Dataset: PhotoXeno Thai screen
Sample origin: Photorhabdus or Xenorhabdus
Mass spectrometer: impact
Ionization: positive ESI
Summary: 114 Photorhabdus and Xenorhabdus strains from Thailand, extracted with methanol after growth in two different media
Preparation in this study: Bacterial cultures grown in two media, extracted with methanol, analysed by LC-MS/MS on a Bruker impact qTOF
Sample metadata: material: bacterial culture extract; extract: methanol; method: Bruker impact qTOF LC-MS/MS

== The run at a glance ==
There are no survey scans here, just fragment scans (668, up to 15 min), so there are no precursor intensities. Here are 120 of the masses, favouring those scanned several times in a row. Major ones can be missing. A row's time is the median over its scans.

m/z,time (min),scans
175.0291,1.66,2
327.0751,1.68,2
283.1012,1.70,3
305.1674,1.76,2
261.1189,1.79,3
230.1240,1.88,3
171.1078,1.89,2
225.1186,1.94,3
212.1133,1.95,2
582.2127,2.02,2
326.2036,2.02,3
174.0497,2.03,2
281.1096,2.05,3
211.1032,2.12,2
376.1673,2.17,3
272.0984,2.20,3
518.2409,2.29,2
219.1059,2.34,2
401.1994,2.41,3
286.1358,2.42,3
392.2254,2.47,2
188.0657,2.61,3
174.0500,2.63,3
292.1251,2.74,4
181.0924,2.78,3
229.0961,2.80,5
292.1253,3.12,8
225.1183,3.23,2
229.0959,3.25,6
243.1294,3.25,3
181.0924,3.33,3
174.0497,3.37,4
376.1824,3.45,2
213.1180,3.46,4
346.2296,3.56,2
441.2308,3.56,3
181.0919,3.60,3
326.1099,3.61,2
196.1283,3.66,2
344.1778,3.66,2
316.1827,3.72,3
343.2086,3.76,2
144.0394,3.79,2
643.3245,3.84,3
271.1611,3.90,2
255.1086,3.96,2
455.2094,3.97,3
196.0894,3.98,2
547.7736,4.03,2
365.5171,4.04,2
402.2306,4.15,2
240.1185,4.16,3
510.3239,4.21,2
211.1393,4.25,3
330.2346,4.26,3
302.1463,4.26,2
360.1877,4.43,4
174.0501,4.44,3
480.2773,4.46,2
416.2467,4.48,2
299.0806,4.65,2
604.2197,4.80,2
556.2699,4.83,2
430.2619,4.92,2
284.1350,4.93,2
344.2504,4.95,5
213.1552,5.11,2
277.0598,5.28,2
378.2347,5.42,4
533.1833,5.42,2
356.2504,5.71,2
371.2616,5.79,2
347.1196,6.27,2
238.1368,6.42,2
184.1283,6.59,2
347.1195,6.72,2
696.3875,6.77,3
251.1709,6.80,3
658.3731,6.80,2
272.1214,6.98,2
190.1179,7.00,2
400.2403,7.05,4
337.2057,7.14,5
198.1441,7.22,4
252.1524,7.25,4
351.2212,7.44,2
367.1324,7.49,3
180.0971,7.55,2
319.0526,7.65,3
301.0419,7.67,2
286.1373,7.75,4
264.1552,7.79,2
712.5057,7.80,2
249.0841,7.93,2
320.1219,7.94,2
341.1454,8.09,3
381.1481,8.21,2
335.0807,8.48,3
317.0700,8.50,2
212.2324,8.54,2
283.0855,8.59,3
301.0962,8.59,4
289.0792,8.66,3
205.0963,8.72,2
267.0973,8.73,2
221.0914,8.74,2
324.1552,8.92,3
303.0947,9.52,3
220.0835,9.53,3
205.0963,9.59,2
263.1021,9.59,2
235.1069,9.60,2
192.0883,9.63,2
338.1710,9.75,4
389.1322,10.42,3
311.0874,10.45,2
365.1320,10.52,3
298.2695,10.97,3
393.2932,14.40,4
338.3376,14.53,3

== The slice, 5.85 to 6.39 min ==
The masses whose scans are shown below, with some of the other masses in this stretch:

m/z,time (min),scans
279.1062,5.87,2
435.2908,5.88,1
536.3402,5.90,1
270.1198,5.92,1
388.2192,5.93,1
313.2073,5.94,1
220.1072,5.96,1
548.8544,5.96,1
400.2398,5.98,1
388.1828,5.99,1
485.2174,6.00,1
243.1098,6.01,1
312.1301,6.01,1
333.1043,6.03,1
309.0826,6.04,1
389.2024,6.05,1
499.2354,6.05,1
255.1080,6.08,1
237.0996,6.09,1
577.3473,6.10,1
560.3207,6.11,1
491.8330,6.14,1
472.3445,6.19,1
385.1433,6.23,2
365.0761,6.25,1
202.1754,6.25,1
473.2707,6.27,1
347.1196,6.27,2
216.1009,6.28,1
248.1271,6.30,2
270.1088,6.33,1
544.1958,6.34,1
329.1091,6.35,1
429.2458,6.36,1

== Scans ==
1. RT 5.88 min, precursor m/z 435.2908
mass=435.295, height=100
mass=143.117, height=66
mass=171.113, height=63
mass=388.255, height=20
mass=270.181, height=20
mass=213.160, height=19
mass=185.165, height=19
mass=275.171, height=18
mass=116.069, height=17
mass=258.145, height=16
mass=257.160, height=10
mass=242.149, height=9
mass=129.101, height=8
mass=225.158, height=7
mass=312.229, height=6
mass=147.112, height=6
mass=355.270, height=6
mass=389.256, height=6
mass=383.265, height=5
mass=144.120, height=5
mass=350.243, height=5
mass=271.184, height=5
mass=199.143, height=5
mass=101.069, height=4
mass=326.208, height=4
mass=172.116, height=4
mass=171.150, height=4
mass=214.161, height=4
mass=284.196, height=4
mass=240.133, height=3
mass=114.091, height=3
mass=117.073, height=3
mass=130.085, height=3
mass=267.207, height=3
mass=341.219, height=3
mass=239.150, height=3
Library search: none. No formula scored well. Low-mass fragments fit 116.069 C5H10NO2+, 101.069 C4H9N2O+.

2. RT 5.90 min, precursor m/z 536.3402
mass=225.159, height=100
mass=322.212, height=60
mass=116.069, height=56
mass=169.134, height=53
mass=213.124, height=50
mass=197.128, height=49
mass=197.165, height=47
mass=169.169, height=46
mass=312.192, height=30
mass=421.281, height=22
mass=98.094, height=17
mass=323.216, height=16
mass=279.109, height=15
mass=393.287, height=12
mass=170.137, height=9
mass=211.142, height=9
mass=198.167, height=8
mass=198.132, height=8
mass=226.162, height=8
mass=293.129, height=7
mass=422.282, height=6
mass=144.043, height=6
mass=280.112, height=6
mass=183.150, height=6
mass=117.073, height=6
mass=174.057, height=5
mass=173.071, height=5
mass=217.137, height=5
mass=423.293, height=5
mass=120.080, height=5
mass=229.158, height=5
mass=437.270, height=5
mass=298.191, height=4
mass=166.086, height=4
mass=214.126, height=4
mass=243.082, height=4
Likely formula C27H45N5O6 ([M+H]+, ion C27H46N5O6+).
Peaks:
98.094 = C6H12N+
116.069 = C5H10NO2+
144.043 = C9H6NO+
166.086 = C9H12NO2+
169.134 = C9H17N2O+
169.169 = C10H21N2+
173.071 = C10H9N2O+
183.150 = C10H19N2O+
197.128 = C10H17N2O2+
197.165 = C11H21N2O+
211.142 = C11H19N2O2+
213.124 = C10H17N2O3+
225.159 = C12H21N2O2+
229.158 = C16H21O+
243.082 = C11H15O6+
298.191 = C18H24N3O+
322.212 = C17H28N3O3+
421.281 = C22H37N4O4+
423.293 = C22H39N4O4+
437.270 = C22H37N4O5+

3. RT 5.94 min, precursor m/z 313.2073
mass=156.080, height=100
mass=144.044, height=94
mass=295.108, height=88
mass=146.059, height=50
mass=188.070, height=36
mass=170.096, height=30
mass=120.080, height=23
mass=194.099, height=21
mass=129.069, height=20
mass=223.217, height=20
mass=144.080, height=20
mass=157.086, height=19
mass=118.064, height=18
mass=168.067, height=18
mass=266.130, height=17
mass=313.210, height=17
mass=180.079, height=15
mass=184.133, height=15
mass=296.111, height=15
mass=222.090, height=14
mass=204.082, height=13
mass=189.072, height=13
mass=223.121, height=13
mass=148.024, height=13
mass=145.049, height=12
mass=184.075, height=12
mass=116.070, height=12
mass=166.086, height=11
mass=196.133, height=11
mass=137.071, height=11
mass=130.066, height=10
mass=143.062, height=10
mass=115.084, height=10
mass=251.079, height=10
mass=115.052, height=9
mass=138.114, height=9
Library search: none. No formula scored well. Low-mass fragments fit 116.070 C5H10NO2+, 115.084 C5H11N2O+.

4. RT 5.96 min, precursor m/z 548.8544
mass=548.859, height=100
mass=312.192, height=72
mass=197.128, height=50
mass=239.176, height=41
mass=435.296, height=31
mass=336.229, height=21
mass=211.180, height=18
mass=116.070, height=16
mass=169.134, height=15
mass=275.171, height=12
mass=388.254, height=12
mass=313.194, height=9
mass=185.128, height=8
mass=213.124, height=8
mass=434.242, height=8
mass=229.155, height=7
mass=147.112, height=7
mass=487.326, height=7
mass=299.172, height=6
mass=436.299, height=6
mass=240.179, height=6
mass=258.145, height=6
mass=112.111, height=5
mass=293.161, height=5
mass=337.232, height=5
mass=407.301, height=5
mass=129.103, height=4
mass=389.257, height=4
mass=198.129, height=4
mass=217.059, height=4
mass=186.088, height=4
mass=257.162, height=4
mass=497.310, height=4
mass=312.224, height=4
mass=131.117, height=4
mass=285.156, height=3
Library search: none. No formula scored well. Low-mass fragments fit 116.070 C5H10NO2+, 112.111 C7H14N+.

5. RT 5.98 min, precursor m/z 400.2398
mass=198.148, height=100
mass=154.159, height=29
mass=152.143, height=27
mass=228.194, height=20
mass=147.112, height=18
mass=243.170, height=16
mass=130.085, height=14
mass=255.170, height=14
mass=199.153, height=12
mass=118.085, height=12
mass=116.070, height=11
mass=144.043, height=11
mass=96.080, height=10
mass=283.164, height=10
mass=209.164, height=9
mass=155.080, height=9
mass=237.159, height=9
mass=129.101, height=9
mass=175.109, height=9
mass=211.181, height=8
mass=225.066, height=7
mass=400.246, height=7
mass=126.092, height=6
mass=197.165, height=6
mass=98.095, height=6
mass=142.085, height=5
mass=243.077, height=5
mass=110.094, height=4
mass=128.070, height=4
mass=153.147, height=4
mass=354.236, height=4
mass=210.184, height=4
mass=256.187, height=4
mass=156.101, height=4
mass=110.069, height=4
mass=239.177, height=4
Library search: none. Candidate ion formulas, none certain: C19H34N3O6+, score 0.38. Low-mass fragments fit 154.159 C10H20N+, 126.092 C7H12NO+, 118.085 C5H12NO2+, 116.070 C5H10NO2+, 98.095 C6H12N+.

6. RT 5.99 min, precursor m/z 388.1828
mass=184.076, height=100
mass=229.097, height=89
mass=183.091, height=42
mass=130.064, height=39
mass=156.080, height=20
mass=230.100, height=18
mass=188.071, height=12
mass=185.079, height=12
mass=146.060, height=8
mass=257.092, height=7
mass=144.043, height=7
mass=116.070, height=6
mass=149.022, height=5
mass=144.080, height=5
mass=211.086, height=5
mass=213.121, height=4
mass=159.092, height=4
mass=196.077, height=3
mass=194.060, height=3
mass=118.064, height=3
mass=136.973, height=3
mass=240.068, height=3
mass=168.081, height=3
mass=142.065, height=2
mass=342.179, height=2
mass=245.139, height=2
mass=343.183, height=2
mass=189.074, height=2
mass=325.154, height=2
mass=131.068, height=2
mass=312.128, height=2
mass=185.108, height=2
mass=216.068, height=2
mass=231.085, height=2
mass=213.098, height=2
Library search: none. Candidate ion formulas, none certain: C20H26N3O5+, score 0.81. Top candidate: [M+H]+ of C20H25N3O5. Under C20H26N3O5+: fragments: 229.097 C13H13N2O2+, 213.121 C10H17N2O3+, 211.086 C13H11N2O+, 188.071 C11H10NO2+, 184.076 C12H10NO+, 183.091 C12H11N2+, 156.080 C11H10N+, 149.022 C8H5O3+, 146.060 C9H8NO+, 144.080 C10H10N+, 144.043 C9H6NO+, 130.064 C9H8N+, 116.070 C5H10NO2+.

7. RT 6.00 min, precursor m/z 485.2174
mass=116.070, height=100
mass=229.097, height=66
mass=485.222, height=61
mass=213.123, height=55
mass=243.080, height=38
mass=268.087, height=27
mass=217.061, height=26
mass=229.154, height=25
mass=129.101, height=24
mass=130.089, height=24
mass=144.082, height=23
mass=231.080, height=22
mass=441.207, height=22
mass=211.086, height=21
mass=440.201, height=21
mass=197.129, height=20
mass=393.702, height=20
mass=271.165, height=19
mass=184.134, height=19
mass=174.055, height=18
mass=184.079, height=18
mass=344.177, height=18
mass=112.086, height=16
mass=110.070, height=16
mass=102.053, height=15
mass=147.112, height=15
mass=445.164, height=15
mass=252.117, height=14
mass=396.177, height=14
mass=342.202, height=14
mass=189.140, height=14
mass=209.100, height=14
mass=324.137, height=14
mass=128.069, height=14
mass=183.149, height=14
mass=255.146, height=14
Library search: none. No formula scored well. Low-mass fragments fit 116.070 C5H10NO2+, 102.053 C4H8NO2+.

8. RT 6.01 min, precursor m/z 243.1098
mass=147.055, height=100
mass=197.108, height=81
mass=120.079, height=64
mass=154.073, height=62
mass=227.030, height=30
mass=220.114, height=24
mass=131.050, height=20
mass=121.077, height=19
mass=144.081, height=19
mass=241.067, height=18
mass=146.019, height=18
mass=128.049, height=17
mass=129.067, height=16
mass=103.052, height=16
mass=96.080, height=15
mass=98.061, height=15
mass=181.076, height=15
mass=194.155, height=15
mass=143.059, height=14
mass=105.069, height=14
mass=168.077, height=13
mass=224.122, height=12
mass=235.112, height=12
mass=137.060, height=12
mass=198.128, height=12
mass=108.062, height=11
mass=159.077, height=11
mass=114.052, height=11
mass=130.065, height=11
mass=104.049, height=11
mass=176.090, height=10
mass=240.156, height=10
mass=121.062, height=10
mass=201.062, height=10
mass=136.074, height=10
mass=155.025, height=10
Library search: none. Candidate ion formulas, none certain: C14H15N2O2+, score 0.25. Neutral losses: C2H5NO2 to 168.077. Low-mass fragments fit 98.061 C5H8NO+.

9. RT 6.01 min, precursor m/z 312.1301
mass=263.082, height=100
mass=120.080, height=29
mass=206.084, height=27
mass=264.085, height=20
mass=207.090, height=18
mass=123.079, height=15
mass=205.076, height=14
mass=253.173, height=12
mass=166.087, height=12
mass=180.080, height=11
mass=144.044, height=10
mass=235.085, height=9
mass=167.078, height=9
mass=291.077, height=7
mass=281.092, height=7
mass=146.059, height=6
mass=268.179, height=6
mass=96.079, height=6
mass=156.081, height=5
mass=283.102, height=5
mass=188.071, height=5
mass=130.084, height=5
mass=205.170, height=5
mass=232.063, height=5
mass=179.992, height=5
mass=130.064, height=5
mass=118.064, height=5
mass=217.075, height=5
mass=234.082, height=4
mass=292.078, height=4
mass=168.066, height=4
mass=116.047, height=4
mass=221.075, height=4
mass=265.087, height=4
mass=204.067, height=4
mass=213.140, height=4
Tentative composition C17H18N3O3+. A better scan would help confirm this.
Peaks:
96.079 = C6H10N+
118.064 = C8H8N+
123.079 = C8H11O+
130.064 = C9H8N+
130.084 = C6H12NO2+
144.044 = C9H6NO+
146.059 = C9H8NO+
156.081 = C11H10N+
166.087 = C9H12NO2+
168.066 = C8H10NO3+
180.080 = C13H10N+
188.071 = C11H10NO2+
205.076 = C14H9N2+
207.090 = C14H11N2+
217.075 = C15H9N2+
235.085 = C15H11N2O+
263.082 = C16H11N2O2+
281.092 = C16H13N2O3+

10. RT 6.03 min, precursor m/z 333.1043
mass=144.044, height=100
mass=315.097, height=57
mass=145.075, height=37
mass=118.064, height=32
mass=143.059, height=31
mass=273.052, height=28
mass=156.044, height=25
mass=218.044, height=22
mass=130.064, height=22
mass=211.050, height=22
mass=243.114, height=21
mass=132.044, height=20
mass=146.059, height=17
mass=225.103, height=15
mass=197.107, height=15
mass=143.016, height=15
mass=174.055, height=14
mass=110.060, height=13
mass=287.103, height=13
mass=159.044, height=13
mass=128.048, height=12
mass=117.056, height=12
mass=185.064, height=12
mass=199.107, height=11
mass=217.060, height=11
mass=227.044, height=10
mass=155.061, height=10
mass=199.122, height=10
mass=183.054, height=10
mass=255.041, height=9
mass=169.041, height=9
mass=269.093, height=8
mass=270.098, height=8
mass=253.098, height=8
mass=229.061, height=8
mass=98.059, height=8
Likely calcium adduct ion: CaC10H21N4O6+.

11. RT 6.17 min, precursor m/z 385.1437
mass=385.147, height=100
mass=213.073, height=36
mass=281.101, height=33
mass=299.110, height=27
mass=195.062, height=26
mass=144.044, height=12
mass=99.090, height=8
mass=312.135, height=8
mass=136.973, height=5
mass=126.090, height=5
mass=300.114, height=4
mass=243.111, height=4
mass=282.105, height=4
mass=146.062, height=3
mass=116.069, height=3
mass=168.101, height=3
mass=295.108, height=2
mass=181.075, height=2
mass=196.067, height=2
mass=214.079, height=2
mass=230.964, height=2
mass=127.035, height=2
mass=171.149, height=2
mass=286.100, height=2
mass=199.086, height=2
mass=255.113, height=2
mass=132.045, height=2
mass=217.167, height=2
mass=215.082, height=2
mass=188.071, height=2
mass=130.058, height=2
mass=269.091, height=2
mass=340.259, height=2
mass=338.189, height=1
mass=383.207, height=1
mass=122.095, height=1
Likely CC(O)CC(=O)OC(C)CC(=O)OC(C)CC(=O)OC(C)CC(=O)O (C16H26O9, [M+Na]+).
Peaks:
127.035 = C4H8NaO3+
385.147 = C16H26NaO9+ precursor
Chance of each structure for C16H26O9 [M+Na]+:
CC(O)CC(=O)OC(C)CC(=O)OC(C)CC(=O)OC(C)CC(=O)O, p=0.74
none of these, p=0.26

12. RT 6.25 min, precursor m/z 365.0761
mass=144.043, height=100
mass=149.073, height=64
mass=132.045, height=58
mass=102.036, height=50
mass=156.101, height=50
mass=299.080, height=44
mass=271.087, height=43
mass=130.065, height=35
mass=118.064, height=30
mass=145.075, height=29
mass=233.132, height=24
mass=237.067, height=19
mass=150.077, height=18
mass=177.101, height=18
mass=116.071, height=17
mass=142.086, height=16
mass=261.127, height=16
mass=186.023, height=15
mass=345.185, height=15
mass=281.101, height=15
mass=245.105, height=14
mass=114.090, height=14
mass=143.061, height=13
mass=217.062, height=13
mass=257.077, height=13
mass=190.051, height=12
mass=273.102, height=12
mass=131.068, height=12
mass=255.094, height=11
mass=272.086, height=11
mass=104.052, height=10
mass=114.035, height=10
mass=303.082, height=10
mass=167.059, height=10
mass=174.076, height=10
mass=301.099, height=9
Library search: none. Candidate ion formulas, none certain: C16H17N2O6S+, score 0.12. Low-mass fragments fit 116.071 C5H10NO2+.

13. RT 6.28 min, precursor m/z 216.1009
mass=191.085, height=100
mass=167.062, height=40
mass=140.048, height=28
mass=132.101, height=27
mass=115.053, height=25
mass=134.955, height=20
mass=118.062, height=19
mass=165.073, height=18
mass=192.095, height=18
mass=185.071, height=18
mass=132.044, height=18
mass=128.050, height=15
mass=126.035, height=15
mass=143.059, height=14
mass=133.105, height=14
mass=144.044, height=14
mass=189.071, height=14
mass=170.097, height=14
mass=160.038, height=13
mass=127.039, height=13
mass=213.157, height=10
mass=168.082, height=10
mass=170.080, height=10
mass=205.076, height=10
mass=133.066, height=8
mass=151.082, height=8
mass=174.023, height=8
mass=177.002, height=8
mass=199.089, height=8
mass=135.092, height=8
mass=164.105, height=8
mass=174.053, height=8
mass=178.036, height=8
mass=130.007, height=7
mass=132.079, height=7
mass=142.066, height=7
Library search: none. No formula scored well. Neutral losses: CH2O2 to 170.097, C4H8 to 160.038.

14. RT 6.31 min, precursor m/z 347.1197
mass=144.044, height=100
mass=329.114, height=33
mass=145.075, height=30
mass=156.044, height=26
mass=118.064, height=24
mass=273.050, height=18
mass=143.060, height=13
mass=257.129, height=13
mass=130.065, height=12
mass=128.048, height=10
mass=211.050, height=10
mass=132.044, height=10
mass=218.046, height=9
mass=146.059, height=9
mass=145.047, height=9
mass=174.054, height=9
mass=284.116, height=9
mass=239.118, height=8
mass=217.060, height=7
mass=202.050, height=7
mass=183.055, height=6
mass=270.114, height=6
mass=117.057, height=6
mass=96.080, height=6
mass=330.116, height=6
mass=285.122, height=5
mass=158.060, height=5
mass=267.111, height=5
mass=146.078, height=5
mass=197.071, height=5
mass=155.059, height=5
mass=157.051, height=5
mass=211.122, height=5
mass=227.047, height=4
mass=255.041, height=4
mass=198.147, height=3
Likely calcium adduct ion: CaC17H25NO2S+.

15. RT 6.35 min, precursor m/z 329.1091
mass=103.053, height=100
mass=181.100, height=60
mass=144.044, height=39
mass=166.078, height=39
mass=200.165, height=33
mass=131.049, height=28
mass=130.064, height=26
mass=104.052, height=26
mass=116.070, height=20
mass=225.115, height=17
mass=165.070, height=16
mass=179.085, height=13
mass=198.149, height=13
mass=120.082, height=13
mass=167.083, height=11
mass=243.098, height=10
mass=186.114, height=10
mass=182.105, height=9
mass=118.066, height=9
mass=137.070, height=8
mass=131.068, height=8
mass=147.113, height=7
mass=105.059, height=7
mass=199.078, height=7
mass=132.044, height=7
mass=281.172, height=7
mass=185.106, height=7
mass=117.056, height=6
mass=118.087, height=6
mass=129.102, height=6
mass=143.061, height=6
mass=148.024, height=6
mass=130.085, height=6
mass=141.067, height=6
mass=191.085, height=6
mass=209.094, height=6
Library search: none. No formula scored well. Low-mass fragments fit 118.087 C5H12NO2+, 116.070 C5H10NO2+.

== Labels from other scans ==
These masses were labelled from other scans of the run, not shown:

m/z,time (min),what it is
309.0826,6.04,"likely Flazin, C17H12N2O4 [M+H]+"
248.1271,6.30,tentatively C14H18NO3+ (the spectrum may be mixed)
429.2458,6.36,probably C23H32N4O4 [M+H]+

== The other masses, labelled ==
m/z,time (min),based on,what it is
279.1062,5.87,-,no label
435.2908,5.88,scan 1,no label
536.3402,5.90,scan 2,probably C27H45N5O6 [M+H]+
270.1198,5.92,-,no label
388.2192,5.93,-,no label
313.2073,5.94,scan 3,no label
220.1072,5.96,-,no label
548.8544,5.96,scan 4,no label
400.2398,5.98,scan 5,no label
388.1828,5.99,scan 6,no label
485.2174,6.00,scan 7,no label
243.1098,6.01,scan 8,no label
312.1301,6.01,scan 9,tentatively C17H18N3O3+
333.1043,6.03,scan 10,probably a calcium adduct ion
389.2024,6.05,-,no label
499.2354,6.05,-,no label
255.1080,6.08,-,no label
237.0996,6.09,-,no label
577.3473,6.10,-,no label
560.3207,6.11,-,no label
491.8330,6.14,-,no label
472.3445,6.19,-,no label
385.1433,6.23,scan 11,"likely CC(O)CC(=O)OC(C)CC(=O)OC(C)CC(=O)OC(C)CC(=O)O, C16H26O9 [M+Na]+"
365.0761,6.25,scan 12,no label
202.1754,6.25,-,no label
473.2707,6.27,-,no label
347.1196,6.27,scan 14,probably a calcium adduct ion
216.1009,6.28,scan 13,no label
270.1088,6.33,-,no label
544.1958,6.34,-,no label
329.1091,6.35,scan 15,no label